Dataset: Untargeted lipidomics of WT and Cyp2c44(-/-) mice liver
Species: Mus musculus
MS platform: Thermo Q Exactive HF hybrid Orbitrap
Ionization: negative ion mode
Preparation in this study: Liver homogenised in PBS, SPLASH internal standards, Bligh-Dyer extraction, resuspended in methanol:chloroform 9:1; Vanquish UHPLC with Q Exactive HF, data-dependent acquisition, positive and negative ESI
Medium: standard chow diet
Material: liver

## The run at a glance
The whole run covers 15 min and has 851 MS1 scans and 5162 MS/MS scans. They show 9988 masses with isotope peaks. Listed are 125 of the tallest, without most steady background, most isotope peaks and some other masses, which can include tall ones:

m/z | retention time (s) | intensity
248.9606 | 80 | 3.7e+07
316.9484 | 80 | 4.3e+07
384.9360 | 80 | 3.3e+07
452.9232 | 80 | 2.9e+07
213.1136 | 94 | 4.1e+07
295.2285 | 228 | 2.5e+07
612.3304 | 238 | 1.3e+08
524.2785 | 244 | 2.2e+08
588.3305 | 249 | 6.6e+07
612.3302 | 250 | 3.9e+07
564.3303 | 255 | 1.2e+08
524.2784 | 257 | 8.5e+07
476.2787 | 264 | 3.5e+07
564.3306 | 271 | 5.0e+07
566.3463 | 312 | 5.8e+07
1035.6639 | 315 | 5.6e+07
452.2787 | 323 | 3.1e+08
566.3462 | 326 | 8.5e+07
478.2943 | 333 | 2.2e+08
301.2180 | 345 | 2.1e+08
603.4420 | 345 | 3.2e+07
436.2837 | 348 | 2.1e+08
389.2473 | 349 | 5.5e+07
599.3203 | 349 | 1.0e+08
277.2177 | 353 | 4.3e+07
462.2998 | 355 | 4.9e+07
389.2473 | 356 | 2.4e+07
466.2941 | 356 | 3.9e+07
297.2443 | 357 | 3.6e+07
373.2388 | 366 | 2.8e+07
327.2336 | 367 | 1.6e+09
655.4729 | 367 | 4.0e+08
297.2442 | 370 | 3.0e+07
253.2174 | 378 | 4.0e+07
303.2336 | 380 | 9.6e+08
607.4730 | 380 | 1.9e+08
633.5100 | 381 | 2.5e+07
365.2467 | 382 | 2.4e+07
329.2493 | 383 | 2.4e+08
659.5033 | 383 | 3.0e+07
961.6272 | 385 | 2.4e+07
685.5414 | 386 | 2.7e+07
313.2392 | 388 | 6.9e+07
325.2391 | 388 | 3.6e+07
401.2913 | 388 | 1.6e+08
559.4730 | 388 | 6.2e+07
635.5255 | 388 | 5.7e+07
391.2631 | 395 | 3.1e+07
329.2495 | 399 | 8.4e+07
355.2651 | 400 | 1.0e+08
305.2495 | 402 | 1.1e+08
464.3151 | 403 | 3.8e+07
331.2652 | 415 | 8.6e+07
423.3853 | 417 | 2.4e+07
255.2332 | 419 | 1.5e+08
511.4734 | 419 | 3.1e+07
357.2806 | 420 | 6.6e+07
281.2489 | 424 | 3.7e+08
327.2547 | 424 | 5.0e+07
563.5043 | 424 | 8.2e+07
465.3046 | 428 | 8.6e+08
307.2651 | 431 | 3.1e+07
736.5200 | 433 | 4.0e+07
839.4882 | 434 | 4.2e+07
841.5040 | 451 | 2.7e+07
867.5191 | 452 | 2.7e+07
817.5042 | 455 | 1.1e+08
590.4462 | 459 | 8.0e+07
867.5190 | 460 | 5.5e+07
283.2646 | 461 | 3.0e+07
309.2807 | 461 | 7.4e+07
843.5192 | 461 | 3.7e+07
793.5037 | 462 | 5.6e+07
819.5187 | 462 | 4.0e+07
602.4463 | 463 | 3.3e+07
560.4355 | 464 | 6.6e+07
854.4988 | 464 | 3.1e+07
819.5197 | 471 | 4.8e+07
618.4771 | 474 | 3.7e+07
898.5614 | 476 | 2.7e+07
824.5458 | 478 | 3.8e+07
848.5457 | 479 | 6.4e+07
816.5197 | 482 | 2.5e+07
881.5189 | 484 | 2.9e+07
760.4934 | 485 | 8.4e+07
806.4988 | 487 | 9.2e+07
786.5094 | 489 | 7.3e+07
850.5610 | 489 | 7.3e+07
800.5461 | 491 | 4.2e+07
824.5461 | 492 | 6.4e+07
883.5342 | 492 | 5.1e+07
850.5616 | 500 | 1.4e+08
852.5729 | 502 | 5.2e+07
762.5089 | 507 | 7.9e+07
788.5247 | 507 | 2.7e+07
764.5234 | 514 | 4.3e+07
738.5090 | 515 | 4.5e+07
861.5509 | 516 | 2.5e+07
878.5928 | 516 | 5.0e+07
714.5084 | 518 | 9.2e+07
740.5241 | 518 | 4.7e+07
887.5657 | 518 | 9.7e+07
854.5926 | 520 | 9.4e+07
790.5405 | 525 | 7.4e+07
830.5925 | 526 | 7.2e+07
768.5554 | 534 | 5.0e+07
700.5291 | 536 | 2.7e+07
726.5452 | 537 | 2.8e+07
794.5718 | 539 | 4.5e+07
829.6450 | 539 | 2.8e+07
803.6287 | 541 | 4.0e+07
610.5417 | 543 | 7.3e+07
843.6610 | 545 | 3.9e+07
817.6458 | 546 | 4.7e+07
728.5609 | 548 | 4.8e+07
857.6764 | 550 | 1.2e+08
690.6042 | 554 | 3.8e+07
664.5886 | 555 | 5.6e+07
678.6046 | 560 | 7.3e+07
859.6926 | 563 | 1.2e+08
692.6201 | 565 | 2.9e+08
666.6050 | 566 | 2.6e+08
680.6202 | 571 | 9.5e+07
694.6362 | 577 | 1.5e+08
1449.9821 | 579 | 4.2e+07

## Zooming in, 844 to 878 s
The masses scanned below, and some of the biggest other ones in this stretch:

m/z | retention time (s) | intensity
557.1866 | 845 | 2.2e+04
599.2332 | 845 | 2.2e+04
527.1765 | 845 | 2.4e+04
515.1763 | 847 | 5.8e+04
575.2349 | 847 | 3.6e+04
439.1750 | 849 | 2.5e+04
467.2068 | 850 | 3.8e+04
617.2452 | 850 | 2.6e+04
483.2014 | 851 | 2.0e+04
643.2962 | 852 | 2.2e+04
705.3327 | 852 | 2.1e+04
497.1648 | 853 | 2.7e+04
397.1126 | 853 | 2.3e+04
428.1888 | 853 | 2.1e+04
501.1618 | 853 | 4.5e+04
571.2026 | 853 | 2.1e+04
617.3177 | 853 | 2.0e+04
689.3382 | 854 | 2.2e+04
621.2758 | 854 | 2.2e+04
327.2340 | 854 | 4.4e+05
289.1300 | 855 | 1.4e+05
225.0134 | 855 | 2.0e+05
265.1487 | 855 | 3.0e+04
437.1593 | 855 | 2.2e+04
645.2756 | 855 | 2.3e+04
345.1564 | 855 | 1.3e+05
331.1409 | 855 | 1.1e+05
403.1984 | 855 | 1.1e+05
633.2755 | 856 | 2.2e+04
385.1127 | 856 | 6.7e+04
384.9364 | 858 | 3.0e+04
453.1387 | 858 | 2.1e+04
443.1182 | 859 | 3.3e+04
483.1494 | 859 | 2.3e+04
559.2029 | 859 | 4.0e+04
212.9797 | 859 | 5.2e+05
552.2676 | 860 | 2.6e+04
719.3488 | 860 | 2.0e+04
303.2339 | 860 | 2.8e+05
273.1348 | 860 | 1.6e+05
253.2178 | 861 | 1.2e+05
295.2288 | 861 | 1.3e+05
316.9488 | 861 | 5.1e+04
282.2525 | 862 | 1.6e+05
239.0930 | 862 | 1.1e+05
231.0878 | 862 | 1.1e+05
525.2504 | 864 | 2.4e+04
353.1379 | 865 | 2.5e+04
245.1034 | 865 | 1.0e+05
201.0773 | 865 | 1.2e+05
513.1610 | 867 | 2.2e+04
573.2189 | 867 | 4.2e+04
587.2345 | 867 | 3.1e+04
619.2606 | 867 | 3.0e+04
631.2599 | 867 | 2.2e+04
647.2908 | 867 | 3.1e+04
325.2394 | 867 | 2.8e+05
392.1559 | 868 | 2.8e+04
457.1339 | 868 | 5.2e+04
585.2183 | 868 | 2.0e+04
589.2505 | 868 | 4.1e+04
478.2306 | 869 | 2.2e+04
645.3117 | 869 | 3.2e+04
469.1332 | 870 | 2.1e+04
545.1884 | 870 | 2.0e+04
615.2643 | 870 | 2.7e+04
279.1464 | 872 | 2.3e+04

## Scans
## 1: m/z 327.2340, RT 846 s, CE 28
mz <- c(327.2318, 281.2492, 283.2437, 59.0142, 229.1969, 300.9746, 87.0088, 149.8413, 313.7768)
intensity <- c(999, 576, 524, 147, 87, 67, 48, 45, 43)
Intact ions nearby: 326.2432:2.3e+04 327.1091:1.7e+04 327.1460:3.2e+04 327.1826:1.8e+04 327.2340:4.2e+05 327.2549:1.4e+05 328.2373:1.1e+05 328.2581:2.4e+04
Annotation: The ion is C22H31O2-. (p = 0.99). Likely class: Fatty Acyls. Possibly formed in the source.
Assigned peaks:
  59.0142 C2H3O2-
  229.1969 C17H25- (loss of C5H6O2)
  283.2437 C21H31- (loss of CO2)
  327.2318 C22H31O2- (precursor)

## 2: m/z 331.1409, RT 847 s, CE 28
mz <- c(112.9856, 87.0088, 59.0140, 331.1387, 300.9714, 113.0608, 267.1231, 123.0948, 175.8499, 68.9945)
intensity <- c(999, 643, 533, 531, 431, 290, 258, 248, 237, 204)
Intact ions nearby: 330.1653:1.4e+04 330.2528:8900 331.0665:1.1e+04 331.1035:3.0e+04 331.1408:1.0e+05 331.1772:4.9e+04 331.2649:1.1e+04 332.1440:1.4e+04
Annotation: Best ion formula, uncertain: C15H23O8-. This ion alone may not settle the call. The spectrum may be mixed.

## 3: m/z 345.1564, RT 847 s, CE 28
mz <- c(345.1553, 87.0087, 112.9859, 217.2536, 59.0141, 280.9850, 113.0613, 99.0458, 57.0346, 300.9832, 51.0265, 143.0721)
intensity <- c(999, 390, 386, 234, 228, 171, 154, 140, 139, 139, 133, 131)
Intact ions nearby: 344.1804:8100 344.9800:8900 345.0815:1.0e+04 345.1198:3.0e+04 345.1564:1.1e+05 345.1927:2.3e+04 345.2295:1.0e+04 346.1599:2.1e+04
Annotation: Likely magnesium adduct ion: MgC15H28NO4Cl-. (p = 0.52)

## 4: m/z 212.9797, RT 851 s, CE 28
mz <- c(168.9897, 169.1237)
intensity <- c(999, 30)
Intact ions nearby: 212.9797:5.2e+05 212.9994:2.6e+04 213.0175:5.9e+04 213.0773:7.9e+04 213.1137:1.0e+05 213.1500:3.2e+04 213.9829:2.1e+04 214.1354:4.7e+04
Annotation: Tentatively PFBA, O=C(O)C(F)(F)C(F)(F)C(F)(F)F (C4HF7O2, [M-H]-). (p = 0.58). Likely class: Alkyl halides.
Assigned peaks:
  168.9897 C3F7- (loss of CO2)
Possible structures for C4HF7O2 [M-H]- (probability):
  0.58 PFBA, O=C(O)C(F)(F)C(F)(F)C(F)(F)F
  0.42 other

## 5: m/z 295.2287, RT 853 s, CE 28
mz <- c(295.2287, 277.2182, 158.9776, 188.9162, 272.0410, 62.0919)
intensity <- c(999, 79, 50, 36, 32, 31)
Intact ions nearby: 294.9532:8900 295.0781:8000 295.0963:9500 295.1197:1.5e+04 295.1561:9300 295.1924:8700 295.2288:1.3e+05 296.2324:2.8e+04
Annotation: The ion is C18H31O3-.

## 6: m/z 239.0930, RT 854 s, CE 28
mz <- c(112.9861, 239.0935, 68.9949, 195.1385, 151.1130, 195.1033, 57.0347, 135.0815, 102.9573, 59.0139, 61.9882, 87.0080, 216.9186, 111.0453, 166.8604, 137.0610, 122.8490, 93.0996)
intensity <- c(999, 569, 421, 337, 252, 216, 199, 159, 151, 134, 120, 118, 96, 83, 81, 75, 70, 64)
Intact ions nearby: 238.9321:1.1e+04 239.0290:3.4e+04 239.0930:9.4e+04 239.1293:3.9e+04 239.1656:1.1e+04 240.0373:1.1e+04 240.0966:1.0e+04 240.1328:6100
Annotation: Best ion formula, uncertain: C12H15O5-. This ion alone may not settle the call. The spectrum may be mixed.

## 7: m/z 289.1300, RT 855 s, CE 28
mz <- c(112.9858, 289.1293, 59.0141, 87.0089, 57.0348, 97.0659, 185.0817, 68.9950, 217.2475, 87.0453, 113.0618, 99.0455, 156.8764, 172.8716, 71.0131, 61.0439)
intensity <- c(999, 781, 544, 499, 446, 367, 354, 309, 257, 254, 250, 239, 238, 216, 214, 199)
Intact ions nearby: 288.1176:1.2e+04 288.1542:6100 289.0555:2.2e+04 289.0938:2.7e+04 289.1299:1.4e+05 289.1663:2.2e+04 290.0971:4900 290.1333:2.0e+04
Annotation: Best ion formula, uncertain: C13H21O7-. This scan alone may not settle the call. (p = 0.71).
Assigned peaks:
  57.0348 C3H5O-
  59.0141 C2H3O2-
  71.0131 C3H3O2-
  87.0089 C3H3O3-
  87.0453 C4H7O2-
  97.0659 C6H9O-
  99.0455 C5H7O2-
  113.0618 C6H9O2-
  185.0817 C9H13O4-
  289.1293 C13H21O7- (precursor)

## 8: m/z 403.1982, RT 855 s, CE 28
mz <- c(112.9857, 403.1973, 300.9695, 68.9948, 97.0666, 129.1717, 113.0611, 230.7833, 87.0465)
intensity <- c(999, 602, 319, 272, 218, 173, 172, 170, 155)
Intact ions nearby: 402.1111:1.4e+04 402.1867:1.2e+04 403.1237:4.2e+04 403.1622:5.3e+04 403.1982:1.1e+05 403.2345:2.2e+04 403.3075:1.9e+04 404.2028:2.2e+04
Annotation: Small ions: 113.0611 C6H9O2-, 97.0666 C6H9O-. The spectrum may be mixed.

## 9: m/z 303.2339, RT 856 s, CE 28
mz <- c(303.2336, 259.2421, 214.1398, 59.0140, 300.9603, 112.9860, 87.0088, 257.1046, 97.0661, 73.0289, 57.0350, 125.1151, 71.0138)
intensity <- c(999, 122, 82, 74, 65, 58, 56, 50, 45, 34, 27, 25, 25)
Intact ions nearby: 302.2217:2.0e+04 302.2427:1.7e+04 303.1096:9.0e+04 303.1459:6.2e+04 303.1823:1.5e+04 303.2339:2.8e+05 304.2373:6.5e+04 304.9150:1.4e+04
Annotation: Best ion formula, uncertain: C20H31O2-. This scan alone may not settle the call.

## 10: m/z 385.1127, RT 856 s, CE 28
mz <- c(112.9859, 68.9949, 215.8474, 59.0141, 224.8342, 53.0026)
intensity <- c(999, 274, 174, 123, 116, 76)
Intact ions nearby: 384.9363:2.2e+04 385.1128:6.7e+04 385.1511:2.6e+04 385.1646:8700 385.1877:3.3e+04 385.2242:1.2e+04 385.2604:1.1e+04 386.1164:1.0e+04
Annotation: Best ion formula, uncertain: C15H20F3O8-. This ion alone may not settle the call. (p = 0.90) The spectrum may be mixed.
Assigned peaks:
  53.0026 C3HO-
  59.0141 C2H3O2-
  68.9949 CF3-
  112.9859 C2F3O2-

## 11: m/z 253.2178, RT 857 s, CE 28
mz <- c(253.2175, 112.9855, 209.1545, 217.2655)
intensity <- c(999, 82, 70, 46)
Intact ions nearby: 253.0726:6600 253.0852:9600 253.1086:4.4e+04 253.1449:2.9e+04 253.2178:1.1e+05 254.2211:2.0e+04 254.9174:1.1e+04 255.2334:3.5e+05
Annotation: C16H29O2-; most likely C16H30O2 as [M-H]-. No structure assigned.

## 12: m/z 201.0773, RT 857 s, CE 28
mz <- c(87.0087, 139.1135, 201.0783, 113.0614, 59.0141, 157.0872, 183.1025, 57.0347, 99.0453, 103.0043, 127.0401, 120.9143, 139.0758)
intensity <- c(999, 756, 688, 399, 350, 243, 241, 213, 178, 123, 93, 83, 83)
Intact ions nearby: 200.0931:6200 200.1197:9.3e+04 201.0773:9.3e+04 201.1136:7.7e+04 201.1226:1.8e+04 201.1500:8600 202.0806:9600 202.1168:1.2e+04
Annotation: Best ion formula, uncertain: C9H13O5-. This scan alone may not settle the call. (p = 0.83) The spectrum may be mixed.
Assigned peaks:
  57.0347 C3H5O-
  59.0141 C2H3O2-
  87.0087 C3H3O3-
  99.0453 C5H7O2-
  103.0043 C3H3O4- (loss of C6H10O)
  113.0614 C6H9O2- (loss of C3H4O3)
  127.0401 C6H7O3- (loss of C3H6O2)
  139.0758 C8H11O2- (loss of CH2O3)
  157.0872 C8H13O3- (loss of CO2)
  201.0783 C9H13O5- (precursor)

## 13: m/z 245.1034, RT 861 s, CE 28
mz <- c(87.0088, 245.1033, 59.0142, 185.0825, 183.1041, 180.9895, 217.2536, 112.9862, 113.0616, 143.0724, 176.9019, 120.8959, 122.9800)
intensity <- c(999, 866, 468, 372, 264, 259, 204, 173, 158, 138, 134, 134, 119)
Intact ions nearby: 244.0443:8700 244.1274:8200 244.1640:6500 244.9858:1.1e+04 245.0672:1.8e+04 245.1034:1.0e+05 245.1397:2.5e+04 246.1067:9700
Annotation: The ion is C11H17O6-. This scan alone may not settle the call. (p = 0.97).
Assigned peaks:
  59.0142 C2H3O2-
  87.0088 C3H3O3-
  113.0616 C6H9O2-
  143.0724 C7H11O3-
  185.0825 C9H13O4- (loss of C2H4O2)
  245.1033 C11H17O6- (precursor)

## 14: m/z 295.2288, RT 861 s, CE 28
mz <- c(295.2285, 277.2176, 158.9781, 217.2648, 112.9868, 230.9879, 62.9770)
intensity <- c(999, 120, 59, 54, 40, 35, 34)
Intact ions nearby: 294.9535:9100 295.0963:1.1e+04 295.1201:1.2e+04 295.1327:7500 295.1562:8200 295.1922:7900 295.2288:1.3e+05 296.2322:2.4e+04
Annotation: Best ion formula, uncertain: C18H31O3-.

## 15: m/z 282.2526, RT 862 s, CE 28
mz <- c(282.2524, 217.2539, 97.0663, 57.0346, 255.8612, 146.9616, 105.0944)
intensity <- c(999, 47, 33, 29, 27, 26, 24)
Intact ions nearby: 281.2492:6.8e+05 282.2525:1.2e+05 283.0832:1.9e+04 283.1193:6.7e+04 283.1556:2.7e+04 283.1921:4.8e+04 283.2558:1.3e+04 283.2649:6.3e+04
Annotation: Best ion formula, uncertain: C18H33O2-. What was isolated is the M+1 isotope of that ion.

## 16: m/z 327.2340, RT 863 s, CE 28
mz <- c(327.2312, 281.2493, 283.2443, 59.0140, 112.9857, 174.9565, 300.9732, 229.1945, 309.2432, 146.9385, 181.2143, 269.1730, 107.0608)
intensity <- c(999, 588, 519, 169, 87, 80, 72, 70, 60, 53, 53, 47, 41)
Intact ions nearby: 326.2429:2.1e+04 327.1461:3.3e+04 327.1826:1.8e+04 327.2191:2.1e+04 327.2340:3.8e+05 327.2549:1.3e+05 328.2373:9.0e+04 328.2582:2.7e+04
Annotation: Precursor loses CO2 to 283.2443. Small ions: 59.0140 C2H3O2-.

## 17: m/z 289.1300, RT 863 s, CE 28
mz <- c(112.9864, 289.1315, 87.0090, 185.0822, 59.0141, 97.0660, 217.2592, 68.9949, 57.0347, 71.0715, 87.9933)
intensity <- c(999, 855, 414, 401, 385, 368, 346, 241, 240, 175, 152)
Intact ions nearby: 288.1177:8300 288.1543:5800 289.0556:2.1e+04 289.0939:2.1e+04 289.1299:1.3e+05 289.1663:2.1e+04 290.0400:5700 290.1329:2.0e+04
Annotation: Small ions: 97.0660 C6H9O-, 87.0090 C3H3O3-, 59.0141 C2H3O2-, 57.0347 C3H5O-.

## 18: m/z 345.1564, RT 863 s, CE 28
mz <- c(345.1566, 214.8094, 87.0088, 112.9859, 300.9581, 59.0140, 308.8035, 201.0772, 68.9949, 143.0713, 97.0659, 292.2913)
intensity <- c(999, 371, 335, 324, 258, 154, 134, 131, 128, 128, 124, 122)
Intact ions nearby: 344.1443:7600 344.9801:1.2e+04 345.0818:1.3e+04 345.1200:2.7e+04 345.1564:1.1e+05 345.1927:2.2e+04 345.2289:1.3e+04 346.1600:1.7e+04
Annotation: Best ion formula, uncertain: C16H25O8-. This scan alone may not settle the call.

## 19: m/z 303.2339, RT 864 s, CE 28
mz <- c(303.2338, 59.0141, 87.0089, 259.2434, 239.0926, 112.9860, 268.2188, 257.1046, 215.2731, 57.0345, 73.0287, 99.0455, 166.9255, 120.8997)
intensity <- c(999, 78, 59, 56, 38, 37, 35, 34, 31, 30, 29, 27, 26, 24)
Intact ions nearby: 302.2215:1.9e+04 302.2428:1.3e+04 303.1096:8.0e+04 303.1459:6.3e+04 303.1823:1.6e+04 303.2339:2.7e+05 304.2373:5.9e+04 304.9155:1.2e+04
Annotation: The ion is C20H31O2-. This scan alone may not settle the call.

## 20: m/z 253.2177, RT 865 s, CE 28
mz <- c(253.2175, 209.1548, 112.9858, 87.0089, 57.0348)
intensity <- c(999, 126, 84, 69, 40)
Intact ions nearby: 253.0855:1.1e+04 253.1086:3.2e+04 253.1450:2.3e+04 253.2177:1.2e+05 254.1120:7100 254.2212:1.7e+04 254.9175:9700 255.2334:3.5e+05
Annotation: Tentatively the lipid FA 16:1 (C16H30O2, [M-H]-). (p = 0.52).
Assigned peaks:
  57.0348 C3H5O-
  209.1548 C13H21O2- (loss of C3H8)
  253.2175 C16H29O2- (precursor)

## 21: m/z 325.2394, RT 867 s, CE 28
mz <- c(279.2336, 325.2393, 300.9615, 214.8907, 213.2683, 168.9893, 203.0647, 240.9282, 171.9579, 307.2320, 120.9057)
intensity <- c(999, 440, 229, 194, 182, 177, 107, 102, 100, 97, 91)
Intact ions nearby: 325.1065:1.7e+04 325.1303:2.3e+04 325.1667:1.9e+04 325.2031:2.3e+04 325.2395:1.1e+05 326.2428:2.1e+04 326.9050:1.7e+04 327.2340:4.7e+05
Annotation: The ion is C19H33O4-. (p = 0.99).
Assigned peaks:
  279.2336 C18H31O2- (loss of CH2O2)
  325.2393 C19H33O4- (precursor)

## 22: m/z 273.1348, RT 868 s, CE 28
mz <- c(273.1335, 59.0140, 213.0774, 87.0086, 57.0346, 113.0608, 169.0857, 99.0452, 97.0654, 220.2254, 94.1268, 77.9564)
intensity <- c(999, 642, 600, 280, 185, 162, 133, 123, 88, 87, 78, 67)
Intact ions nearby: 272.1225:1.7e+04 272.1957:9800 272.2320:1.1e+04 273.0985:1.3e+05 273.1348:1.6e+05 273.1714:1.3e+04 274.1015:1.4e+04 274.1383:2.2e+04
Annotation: The ion is C13H21O6-. (p = 1.00).
Assigned peaks:
  57.0346 C3H5O-
  59.0140 C2H3O2-
  87.0086 C3H3O3-
  97.0654 C6H9O-
  99.0452 C5H7O2-
  113.0608 C6H9O2-
  213.0774 C10H13O5- (loss of C3H8O)
  273.1335 C13H21O6- (precursor)

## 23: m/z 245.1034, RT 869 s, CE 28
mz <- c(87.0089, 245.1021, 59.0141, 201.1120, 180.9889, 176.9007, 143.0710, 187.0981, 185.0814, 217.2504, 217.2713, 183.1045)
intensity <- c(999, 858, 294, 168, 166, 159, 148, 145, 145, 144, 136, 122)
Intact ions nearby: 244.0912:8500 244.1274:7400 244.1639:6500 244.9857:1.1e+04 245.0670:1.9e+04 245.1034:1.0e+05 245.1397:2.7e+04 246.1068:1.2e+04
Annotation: The ion is C11H17O6-. (p = 1.00).
Assigned peaks:
  59.0141 C2H3O2-
  87.0089 C3H3O3-
  143.0710 C7H11O3-
  185.0814 C9H13O4- (loss of C2H4O2)
  187.0981 C9H15O4- (loss of C2H2O2)
  245.1021 C11H17O6- (precursor)

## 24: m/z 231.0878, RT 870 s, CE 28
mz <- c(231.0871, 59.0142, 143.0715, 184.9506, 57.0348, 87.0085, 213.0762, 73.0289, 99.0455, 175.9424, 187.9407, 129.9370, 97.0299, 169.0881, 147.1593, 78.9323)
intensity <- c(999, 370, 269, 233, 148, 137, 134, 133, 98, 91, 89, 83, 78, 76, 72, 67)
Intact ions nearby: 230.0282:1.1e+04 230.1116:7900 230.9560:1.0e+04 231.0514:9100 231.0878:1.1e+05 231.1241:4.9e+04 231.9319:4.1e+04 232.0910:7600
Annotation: The ion is C10H15O6-. (p = 0.99).
Assigned peaks:
  57.0348 C3H5O-
  59.0142 C2H3O2-
  73.0289 C3H5O2-
  87.0085 C3H3O3-
  97.0299 C5H5O2-
  99.0455 C5H7O2-
  143.0715 C7H11O3- (loss of C3H4O3)
  169.0881 C9H13O3- (loss of CH2O3)
  213.0762 C10H13O5- (loss of H2O)
  231.0871 C10H15O6- (precursor)

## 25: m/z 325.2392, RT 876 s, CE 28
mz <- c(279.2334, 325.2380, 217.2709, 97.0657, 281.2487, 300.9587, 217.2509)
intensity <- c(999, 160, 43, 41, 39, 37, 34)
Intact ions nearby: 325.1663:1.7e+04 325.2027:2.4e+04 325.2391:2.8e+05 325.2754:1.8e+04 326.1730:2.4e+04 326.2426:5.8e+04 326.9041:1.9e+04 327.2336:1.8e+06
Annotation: The ion is C19H33O4-. (p = 0.99).
Assigned peaks:
  97.0657 C6H9O-
  279.2334 C18H31O2- (loss of CH2O2)
  325.2380 C19H33O4- (precursor)

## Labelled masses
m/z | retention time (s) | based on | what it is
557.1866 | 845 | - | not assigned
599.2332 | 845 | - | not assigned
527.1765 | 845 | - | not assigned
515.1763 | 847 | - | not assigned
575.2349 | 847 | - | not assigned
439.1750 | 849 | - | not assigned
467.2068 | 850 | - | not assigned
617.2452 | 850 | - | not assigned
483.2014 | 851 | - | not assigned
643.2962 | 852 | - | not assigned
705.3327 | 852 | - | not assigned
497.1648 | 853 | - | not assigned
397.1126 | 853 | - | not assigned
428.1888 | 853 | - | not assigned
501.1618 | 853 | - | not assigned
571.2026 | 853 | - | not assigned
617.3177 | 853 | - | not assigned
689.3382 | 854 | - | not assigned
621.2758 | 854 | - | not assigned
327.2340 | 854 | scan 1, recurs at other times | C22H31O2- (perhaps background, or a peak's tail)
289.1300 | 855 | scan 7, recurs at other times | tentatively C13H21O7- (perhaps background, or a peak's tail)
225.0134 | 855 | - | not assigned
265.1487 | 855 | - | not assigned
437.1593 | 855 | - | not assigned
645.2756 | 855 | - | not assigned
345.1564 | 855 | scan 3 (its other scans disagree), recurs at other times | probably a magnesium adduct ion (perhaps background, or a peak's tail)
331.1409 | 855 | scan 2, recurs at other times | tentatively C15H23O8- (the spectrum may be mixed) (perhaps background, or a peak's tail)
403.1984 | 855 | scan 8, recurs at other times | not assigned (perhaps background, or a peak's tail)
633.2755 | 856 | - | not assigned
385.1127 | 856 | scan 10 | tentatively C15H20F3O8- (the spectrum may be mixed)
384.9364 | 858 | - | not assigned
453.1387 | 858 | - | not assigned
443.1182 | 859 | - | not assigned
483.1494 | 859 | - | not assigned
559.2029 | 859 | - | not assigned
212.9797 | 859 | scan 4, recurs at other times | tentatively PFBA, C4HF7O2 [M-H]-, usually a lab contaminant (perhaps background, or a peak's tail)
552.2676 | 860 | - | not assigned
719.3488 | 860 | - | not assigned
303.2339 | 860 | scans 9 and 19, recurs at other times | tentatively C20H31O2- (perhaps background, or a peak's tail)
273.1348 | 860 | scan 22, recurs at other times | C13H21O6- (perhaps background, or a peak's tail)
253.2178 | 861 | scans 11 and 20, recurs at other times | tentatively FA 16:1, C16H30O2 [M-H]- (perhaps background, or a peak's tail)
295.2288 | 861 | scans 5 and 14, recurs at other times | probably C18H31O3- (perhaps background, or a peak's tail)
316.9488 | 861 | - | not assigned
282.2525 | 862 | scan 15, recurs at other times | perhaps an isotope peak of C18H33O2- (perhaps background, or a peak's tail)
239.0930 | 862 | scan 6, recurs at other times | tentatively C12H15O5- (the spectrum may be mixed) (perhaps background, or a peak's tail)
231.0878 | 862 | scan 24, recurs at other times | C10H15O6- (perhaps background, or a peak's tail)
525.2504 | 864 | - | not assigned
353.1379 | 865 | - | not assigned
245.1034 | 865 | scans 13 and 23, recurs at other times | probably C11H17O6- (perhaps background, or a peak's tail)
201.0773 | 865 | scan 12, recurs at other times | tentatively C9H13O5- (the spectrum may be mixed) (perhaps background, or a peak's tail)
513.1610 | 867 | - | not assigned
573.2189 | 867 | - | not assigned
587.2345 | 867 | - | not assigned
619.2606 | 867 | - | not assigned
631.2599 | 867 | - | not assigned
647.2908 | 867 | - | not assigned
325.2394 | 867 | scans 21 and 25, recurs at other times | C19H33O4- (perhaps background, or a peak's tail)
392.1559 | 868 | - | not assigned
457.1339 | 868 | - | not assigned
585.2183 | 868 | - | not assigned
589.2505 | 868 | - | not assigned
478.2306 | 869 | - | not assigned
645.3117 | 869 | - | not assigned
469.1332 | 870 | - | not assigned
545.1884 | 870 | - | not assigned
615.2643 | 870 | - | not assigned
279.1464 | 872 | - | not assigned